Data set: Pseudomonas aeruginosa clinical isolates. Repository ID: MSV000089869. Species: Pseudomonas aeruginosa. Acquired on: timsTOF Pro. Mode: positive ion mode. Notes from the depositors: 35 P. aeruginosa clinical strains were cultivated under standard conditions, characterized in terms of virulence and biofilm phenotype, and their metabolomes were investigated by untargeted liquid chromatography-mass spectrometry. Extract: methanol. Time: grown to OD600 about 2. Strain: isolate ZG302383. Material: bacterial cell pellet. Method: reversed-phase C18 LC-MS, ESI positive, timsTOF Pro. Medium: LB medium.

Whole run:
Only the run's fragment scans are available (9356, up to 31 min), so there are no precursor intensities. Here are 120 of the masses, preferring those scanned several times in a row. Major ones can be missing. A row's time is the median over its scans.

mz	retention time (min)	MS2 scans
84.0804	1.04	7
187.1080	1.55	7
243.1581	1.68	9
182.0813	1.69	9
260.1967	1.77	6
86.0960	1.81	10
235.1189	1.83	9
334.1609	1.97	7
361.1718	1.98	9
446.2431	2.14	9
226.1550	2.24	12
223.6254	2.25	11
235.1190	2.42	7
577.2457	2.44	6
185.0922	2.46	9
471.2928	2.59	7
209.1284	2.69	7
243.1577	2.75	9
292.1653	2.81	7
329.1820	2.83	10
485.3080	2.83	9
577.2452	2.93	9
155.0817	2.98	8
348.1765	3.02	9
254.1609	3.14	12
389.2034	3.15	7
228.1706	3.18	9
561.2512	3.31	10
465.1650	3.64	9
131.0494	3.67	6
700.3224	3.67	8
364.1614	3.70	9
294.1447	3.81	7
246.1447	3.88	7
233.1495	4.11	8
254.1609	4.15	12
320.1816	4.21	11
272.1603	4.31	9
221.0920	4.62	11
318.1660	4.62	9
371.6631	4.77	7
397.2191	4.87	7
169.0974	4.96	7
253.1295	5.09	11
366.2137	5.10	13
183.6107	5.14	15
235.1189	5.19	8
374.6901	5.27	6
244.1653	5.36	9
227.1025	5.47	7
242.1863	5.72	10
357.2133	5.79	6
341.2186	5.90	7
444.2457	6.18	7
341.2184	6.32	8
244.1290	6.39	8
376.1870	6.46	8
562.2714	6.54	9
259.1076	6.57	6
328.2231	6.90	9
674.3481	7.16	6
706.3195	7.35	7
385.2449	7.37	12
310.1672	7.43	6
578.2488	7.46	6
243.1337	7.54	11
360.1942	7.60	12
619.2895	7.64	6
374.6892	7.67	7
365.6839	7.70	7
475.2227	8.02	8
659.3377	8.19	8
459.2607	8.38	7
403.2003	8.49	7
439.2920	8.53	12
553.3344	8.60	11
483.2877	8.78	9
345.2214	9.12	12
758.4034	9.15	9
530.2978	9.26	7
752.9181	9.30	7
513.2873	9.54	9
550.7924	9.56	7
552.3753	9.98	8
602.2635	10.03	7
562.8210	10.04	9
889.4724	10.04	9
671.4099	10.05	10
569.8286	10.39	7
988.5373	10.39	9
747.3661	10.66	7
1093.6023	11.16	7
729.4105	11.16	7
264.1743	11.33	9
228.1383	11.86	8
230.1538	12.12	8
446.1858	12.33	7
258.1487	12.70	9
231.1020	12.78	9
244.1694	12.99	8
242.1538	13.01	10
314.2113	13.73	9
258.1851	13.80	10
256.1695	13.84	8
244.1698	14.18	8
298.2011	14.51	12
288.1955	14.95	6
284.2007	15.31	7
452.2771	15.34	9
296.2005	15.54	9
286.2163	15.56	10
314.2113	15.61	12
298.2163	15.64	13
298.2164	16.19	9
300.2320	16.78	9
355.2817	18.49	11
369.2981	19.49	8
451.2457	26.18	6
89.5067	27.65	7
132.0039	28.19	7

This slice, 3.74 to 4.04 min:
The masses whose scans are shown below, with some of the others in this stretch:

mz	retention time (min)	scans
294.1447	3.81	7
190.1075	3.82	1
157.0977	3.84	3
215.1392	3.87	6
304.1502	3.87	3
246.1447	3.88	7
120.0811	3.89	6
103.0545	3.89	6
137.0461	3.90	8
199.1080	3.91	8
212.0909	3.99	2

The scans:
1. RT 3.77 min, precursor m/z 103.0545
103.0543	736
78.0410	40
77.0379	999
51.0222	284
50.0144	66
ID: The ion is C8H7+. A better scan would help confirm this. Confidence 0.98.
Peak assignments:
- 103.0543 precursor
- 77.0379 C6H5+ loss of C2H2
- 51.0222 C4H3+ loss of C4H4

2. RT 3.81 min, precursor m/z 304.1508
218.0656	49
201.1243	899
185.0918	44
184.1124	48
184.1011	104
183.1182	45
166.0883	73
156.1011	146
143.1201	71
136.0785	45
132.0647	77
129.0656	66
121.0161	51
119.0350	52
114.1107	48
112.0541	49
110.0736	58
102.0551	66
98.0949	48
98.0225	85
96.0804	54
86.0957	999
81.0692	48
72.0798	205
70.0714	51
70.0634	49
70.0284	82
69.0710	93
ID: Ion formula probably C12H22N3O6+. A better scan would help confirm this. Confidence 0.73.
Structure candidates for C12H21N3O6 [M+H]+, most likely first:
- Gly-Leu-Asp, CC(C)CC(NC(=O)CN)C(=O)NC(CC(=O)O)C(=O)O (0.22)
- Asp-Leu-Gly, CC(C)CC(NC(=O)C(N)CC(=O)O)C(=O)NCC(=O)O (0.05)
- Asp-Ile-Gly, CCC(C)C(NC(=O)C(N)CC(=O)O)C(=O)NCC(=O)O (0.03)
- Gly-Ile-Asp, CCC(C)C(NC(=O)CN)C(=O)NC(CC(=O)O)C(=O)O (0.03)
- something else (0.67)
Peak assignments:
- 218.0656 C8H12NO6+ loss of C4H10N2
- 201.1243 C9H17N2O3+ loss of C3H5NO3
- 185.0918 C8H13N2O3+ loss of C4H9NO3
- 129.0656 C5H9N2O2+ loss of C7H13NO4
- 119.0350 C4H7O4+ loss of C8H15N3O2
- 102.0551 C4H8NO2+
- 96.0804 C6H10N+
- 86.0957 C5H12N+
- 81.0692 C6H9+
- 70.0284 C3H4NO+
- 69.0710 C5H9+

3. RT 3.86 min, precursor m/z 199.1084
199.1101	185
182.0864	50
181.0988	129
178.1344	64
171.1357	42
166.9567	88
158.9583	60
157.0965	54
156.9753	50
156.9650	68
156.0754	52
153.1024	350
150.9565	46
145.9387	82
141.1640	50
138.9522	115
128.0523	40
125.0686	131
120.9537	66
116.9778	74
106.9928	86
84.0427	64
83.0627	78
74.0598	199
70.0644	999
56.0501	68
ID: Ion formula probably C9H15N2O3+. Confidence 0.80. Likely class: Carboxylic acids and derivatives.
Structure candidates, most likely first:
- O=C1NC(CCO)C(=O)N2CCCC12 as [M+H]+ (0.07)
- H-thr-pro-oh, CC(O)C(N)C(=O)N1CCCC1C(=O)O as [M+H-H2O]+ (0.04)
- something else (0.89)
Peak assignments:
- 199.1101 precursor
- 157.0965 C7H13N2O2+ loss of C2H2O
- 153.1024 C8H13N2O+ loss of CH2O2
- 74.0598 C3H8NO+ loss of C6H7NO2
- 70.0644 C4H8N+ loss of C5H7NO3
- 56.0501 C3H6N+ loss of C6H9NO3

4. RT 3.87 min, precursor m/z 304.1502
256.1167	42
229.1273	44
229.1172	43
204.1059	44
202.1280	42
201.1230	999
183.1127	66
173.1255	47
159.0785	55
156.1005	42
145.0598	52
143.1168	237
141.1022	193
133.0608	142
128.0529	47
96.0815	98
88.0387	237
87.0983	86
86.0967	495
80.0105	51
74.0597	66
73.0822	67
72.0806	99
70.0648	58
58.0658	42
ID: Ion C12H22N3O6+, likely [M+H]+ of C12H21N3O6; structure open. Confidence 0.95.
Structure candidates for C12H21N3O6 [M+H]+, most likely first:
- Asp-Ile-Gly, CCC(C)C(NC(=O)C(N)CC(=O)O)C(=O)NCC(=O)O (0.50)
- something else (0.50)
Peak assignments:
- 201.1230 C9H17N2O3+ loss of C3H5NO3
- 183.1127 C9H15N2O2+ loss of C3H7NO4
- 141.1022 C7H13N2O+ loss of C5H9NO5
- 133.0608 C4H9N2O3+ loss of C8H13NO3
- 96.0815 C6H10N+
- 88.0387 C3H6NO2+
- 86.0967 C5H12N+
- 74.0597 C3H8NO+
- 72.0806 C4H10N+
- 70.0648 C4H8N+
- 58.0658 C3H8N+

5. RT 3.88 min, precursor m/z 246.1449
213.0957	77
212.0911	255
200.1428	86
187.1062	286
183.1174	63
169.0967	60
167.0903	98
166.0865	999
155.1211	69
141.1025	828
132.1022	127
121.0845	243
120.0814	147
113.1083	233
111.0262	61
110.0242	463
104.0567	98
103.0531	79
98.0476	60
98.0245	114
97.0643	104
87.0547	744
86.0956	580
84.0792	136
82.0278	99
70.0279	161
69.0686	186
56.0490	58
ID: Ion C10H20N3O4+, likely [M+H]+ of C10H19N3O4; structure open. Confidence 0.97. Likely class: Carboxylic acids and derivatives.
Structure candidates for C10H19N3O4 [M+H]+, most likely first:
- Asparaginyl-Isoleucine, CCC(C)C(NC(=O)C(N)CC(N)=O)C(=O)O (0.08)
- Asn-Leu, CC(C)CC(NC(=O)C(N)CC(N)=O)C(=O)O (0.06)
- something else (0.86)
Peak assignments:
- 169.0967 C8H13N2O2+ loss of C2H7NO2
- 166.0865 C9H12NO2+
- 141.1025 C7H13N2O+ loss of C3H7NO3
- 132.1022 C6H14NO2+ loss of C4H6N2O2
- 120.0814 C8H10N+
- 113.1083 C6H13N2+ loss of C4H7NO4
- 110.0242 C5H4NO2+
- 98.0245 C4H4NO2+ loss of C6H16N2O2
- 97.0643 C6H9O+ loss of C4H11N3O3
- 87.0547 C3H7N2O+ loss of C7H13NO3
- 86.0956 C5H12N+ loss of C5H8N2O4
- 70.0279 C3H4NO+ loss of C7H16N2O3
- 56.0490 C3H6N+ loss of C7H14N2O4

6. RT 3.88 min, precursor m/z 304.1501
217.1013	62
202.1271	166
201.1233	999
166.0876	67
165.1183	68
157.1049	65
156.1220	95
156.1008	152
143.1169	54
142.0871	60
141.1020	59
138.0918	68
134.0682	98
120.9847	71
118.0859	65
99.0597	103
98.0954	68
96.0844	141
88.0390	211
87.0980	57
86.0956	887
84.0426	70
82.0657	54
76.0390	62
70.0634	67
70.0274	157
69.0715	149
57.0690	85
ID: Ion C12H22N3O6+, likely [M+H]+ of C12H21N3O6; structure open. A better scan would help confirm this. Confidence 0.73.
Structure candidates for C12H21N3O6 [M+H]+, most likely first:
- Gly-Leu-Asp, CC(C)CC(NC(=O)CN)C(=O)NC(CC(=O)O)C(=O)O (0.25)
- Asp-Leu-Gly, CC(C)CC(NC(=O)C(N)CC(=O)O)C(=O)NCC(=O)O (0.06)
- Asp-Ile-Gly, CCC(C)C(NC(=O)C(N)CC(=O)O)C(=O)NCC(=O)O (0.04)
- Gly-Ile-Asp, CCC(C)C(NC(=O)CN)C(=O)NC(CC(=O)O)C(=O)O (0.03)
- something else (0.62)
Peak assignments:
- 201.1233 C9H17N2O3+ loss of C3H5NO3
- 142.0871 C7H12NO2+ loss of C5H10N2O4
- 141.1020 C7H13N2O+ loss of C5H9NO5
- 138.0918 C8H12NO+ loss of C4H10N2O5
- 118.0859 C5H12NO2+ loss of C7H10N2O4
- 88.0390 C3H6NO2+
- 86.0956 C5H12N+
- 82.0657 C5H8N+
- 76.0390 C2H6NO2+
- 57.0690 C4H9+

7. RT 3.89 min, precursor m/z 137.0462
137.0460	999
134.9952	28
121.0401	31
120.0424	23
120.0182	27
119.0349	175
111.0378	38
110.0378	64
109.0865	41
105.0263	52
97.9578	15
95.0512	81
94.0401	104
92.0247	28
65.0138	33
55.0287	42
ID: Ion C5H5N4O+, likely [M+H]+ of C5H4N4O; structure open. Confidence 0.92.
Structure candidates for C5H4N4O [M+H]+, most likely first:
- Hypoxanthine, Oc1ncnc2nc[nH]c12 (0.13)
- Allopurinol, Oc1ncnc2n[nH]cc12 (0.09)
- 2-Hydroxypurine, O=c1ncc2[nH]cnc2[nH]1 (0.03)
- something else (0.75)
Peak assignments:
- 137.0460 precursor
- 120.0424 C5H4N4+•
- 119.0349 C5H3N4+ loss of H2O
- 94.0401 C4H4N3+ loss of HNCO
- 92.0247 C4H2N3+ loss of CH3NO
- 65.0138 C3HN2+ loss of C2H4N2O
- 55.0287 C2H3N2+ loss of C3H2N2O

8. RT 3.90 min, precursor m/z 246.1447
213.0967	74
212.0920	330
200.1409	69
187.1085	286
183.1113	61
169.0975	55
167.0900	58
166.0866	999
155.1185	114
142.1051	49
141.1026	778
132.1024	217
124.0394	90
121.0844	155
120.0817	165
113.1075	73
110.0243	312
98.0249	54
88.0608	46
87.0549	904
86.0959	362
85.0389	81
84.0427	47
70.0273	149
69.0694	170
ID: Ion C10H20N3O4+, likely [M+H]+ of C10H19N3O4; structure open. Confidence 0.99. Likely class: Carboxylic acids and derivatives.
Structure candidates for C10H19N3O4 [M+H]+, most likely first:
- Asparaginyl-Isoleucine, CCC(C)C(NC(=O)C(N)CC(N)=O)C(=O)O (0.08)
- Asn-Leu, CC(C)CC(NC(=O)C(N)CC(N)=O)C(=O)O (0.06)
- something else (0.86)
Peak assignments:
- 187.1085 C8H15N2O3+ loss of C2H5NO
- 169.0975 C8H13N2O2+ loss of C2H7NO2
- 166.0866 C9H12NO2+
- 155.1185 C8H15N2O+ loss of C2H5NO3
- 141.1026 C7H13N2O+ loss of C3H7NO3
- 132.1024 C6H14NO2+ loss of C4H6N2O2
- 124.0394 C6H6NO2+
- 120.0817 C8H10N+
- 113.1075 C6H13N2+ loss of C4H7NO4
- 110.0243 C5H4NO2+
- 87.0549 C3H7N2O+ loss of C7H13NO3
- 86.0959 C5H12N+ loss of C5H8N2O4
- 85.0389 C3H5N2O+ loss of C7H15NO3
- 69.0694 C5H9+ loss of C5H11N3O4

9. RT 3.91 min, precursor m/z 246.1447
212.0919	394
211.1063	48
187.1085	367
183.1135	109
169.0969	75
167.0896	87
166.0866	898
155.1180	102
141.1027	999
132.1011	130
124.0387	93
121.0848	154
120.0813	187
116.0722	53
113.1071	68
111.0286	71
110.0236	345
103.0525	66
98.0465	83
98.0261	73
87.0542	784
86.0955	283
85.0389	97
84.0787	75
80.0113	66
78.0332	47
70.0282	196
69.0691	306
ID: Ion C10H20N3O4+, likely [M+H]+ of C10H19N3O4; structure open. Confidence 0.98. Likely class: Carboxylic acids and derivatives.
Structure candidates for C10H19N3O4 [M+H]+, most likely first:
- Asparaginyl-Isoleucine, CCC(C)C(NC(=O)C(N)CC(N)=O)C(=O)O (0.08)
- Asn-Leu, CC(C)CC(NC(=O)C(N)CC(N)=O)C(=O)O (0.06)
- something else (0.86)
Peak assignments:
- 187.1085 C8H15N2O3+ loss of C2H5NO
- 183.1135 C9H15N2O2+ loss of CH5NO2
- 169.0969 C8H13N2O2+ loss of C2H7NO2
- 166.0866 C9H12NO2+
- 155.1180 C8H15N2O+ loss of C2H5NO3
- 141.1027 C7H13N2O+ loss of C3H7NO3
- 124.0387 C6H6NO2+
- 120.0813 C8H10N+
- 113.1071 C6H13N2+ loss of C4H7NO4
- 110.0236 C5H4NO2+
- 85.0389 C3H5N2O+ loss of C7H15NO3
- 78.0332 C5H4N+
- 70.0282 C3H4NO+ loss of C7H16N2O3
- 69.0691 C5H9+ loss of C5H11N3O4

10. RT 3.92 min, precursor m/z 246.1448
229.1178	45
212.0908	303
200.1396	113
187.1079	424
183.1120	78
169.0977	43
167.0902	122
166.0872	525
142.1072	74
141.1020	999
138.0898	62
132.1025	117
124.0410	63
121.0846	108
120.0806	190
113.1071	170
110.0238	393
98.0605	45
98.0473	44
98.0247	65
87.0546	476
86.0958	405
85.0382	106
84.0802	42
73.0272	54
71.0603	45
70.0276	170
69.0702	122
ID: Ion C10H20N3O4+, likely [M+H]+ of C10H19N3O4; structure open. Confidence 0.97. Likely class: Carboxylic acids and derivatives.
Structure candidates for C10H19N3O4 [M+H]+, most likely first:
- Asparaginyl-Isoleucine, CCC(C)C(NC(=O)C(N)CC(N)=O)C(=O)O (0.08)
- Asn-Leu, CC(C)CC(NC(=O)C(N)CC(N)=O)C(=O)O (0.06)
- something else (0.86)
Peak assignments:
- 229.1178 C10H17N2O4+ loss of NH3
- 200.1396 C9H18N3O2+ loss of CH2O2
- 187.1079 C8H15N2O3+ loss of C2H5NO
- 169.0977 C8H13N2O2+ loss of C2H7NO2
- 166.0872 C9H12NO2+
- 141.1020 C7H13N2O+ loss of C3H7NO3
- 132.1025 C6H14NO2+ loss of C4H6N2O2
- 120.0806 C8H10N+
- 113.1071 C6H13N2+ loss of C4H7NO4
- 110.0238 C5H4NO2+
- 98.0605 C5H8NO+ loss of C5H12N2O3
- 98.0247 C4H4NO2+ loss of C6H16N2O2
- 87.0546 C3H7N2O+ loss of C7H13NO3
- 86.0958 C5H12N+ loss of C5H8N2O4
- 84.0802 C5H10N+ loss of C5H10N2O4
- 71.0603 C3H7N2+ loss of C7H13NO4
- 69.0702 C5H9+ loss of C5H11N3O4

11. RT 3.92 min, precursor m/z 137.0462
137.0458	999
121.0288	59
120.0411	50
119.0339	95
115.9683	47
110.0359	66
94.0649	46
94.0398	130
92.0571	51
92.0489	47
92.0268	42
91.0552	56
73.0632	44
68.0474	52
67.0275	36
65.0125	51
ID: Ion C5H5N4O+, likely [M+H]+ of C5H4N4O; structure open.

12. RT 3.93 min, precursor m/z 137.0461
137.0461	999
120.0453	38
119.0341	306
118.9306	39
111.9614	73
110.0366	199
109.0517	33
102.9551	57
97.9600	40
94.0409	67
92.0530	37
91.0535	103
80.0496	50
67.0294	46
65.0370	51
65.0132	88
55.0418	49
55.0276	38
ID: Ion C5H5N4O+, likely [M+H]+ of C5H4N4O; structure open.

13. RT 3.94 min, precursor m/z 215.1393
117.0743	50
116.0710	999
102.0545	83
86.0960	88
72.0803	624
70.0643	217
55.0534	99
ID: C10H18N2O3, seen as [M+H]+. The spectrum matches Valylproline, CC(C)C(N)C(=O)N1CCCC1C(=O)O (MSI level 2). Class: Organic acids and derivatives / Carboxylic acids and derivatives.
Peak assignments:
- 116.0710 C5H10NO2+ from *N1CCCC1C(=O)O
- 86.0960 C5H12N+ loss of C5H7NO3
- 72.0803 C4H10N+ valine immonium
- 70.0643 C4H8N+ pyrrolinium (proline/pyrrolidine immonium)
- 55.0534 C4H7+ loss of C6H12N2O3

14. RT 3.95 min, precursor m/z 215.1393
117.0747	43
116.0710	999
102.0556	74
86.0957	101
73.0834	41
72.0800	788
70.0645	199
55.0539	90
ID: Valylproline, C10H18N2O3, [M+H]+, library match (level 2). SMILES CC(C)C(N)C(=O)N1CCCC1C(=O)O.
Peak assignments:
- 116.0710 C5H10NO2+ from *N1CCCC1C(=O)O
- 86.0957 C5H12N+ loss of C5H7NO3
- 72.0800 C4H10N+ valine immonium
- 70.0645 C4H8N+ pyrrolinium (proline/pyrrolidine immonium)
- 55.0539 C4H7+ loss of C6H12N2O3

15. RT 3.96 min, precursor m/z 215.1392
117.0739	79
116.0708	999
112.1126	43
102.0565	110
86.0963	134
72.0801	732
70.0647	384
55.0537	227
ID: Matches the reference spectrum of Valylproline. Formula C10H18N2O3, ion [M+H]+, structure N1(C(=O)C(N)C(C)C)CCCC1C(=O)O. Compound class: Organic acids and derivatives > Carboxylic acids and derivatives.
Peak assignments:
- 116.0708 C5H10NO2+ from *N1CCCC1C(=O)O
- 86.0963 C5H12N+ loss of C5H7NO3
- 72.0801 C4H10N+ valine immonium
- 70.0647 C4H8N+ pyrrolinium (proline/pyrrolidine immonium)
- 55.0537 C4H7+ loss of C6H12N2O3

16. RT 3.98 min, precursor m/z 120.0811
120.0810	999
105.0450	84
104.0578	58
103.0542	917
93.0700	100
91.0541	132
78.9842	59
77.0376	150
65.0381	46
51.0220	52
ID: The ion is C8H10N+. Possibly formed in the source. Confidence 1.00.
Peak assignments:
- 120.0810 precursor
- 103.0542 C8H7+ loss of NH3
- 93.0700 C7H9+ loss of HCN
- 91.0541 C7H7+ loss of CH3N
- 65.0381 C5H5+ loss of C3H5N

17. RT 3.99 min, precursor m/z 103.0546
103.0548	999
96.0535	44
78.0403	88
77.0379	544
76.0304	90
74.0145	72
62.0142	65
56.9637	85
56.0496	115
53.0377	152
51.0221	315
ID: Ion formula probably C8H7+. A better scan would help confirm this. Confidence 0.89.
Peak assignments:
- 103.0548 precursor
- 77.0379 C6H5+ loss of C2H2
- 76.0304 C6H4+•
- 53.0377 C4H5+ loss of C4H2
- 51.0221 C4H3+ loss of C4H4

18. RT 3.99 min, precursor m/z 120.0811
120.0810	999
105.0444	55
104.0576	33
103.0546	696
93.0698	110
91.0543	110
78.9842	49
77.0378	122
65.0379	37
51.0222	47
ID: The ion is C8H10N+. Possibly formed in the source. Confidence 1.00.
Peak assignments:
- 120.0810 precursor
- 103.0546 C8H7+ loss of NH3
- 93.0698 C7H9+ loss of HCN
- 91.0543 C7H7+ loss of CH3N
- 77.0378 C6H5+ loss of C2H5N
- 65.0379 C5H5+ loss of C3H5N
- 51.0222 C4H3+ loss of C4H7N

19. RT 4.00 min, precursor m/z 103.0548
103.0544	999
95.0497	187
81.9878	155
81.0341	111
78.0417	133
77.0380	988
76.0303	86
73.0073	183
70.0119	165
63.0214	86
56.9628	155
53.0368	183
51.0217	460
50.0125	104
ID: Small ions: 77.0380 C6H5+. No formula scored well. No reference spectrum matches.

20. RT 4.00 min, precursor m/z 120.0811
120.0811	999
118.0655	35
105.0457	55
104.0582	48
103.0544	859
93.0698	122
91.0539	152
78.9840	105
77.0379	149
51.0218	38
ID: The ion is C8H10N+. Possibly formed in the source. Confidence 1.00.
Peak assignments:
- 120.0811 precursor
- 103.0544 C8H7+ loss of NH3
- 93.0698 C7H9+ loss of HCN
- 91.0539 C7H7+ loss of CH3N
- 77.0379 C6H5+ loss of C2H5N

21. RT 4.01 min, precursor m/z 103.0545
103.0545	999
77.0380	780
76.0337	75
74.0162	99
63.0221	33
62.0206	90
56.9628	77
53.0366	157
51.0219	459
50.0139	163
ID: Ion formula probably C8H7+. A better scan would help confirm this. Confidence 0.89.
Peak assignments:
- 103.0545 precursor
- 77.0380 C6H5+ loss of C2H2

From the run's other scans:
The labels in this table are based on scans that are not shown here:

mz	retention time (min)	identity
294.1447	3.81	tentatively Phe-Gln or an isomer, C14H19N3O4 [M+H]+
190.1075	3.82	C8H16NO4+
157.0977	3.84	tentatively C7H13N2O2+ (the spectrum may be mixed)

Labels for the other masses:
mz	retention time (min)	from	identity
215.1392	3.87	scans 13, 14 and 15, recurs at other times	putatively Valylproline, C10H18N2O3 [M+H]+ (perhaps background, or a peak's tail)
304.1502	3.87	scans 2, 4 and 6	probably C12H21N3O6 [M+H]+
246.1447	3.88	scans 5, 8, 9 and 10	probably C10H19N3O4 [M+H]+
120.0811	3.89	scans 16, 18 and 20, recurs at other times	C8H10N+ (perhaps background, or a peak's tail)
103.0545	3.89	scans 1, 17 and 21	probably C8H7+
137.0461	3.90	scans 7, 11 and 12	probably C5H4N4O [M+H]+
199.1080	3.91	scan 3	tentatively C9H15N2O3+
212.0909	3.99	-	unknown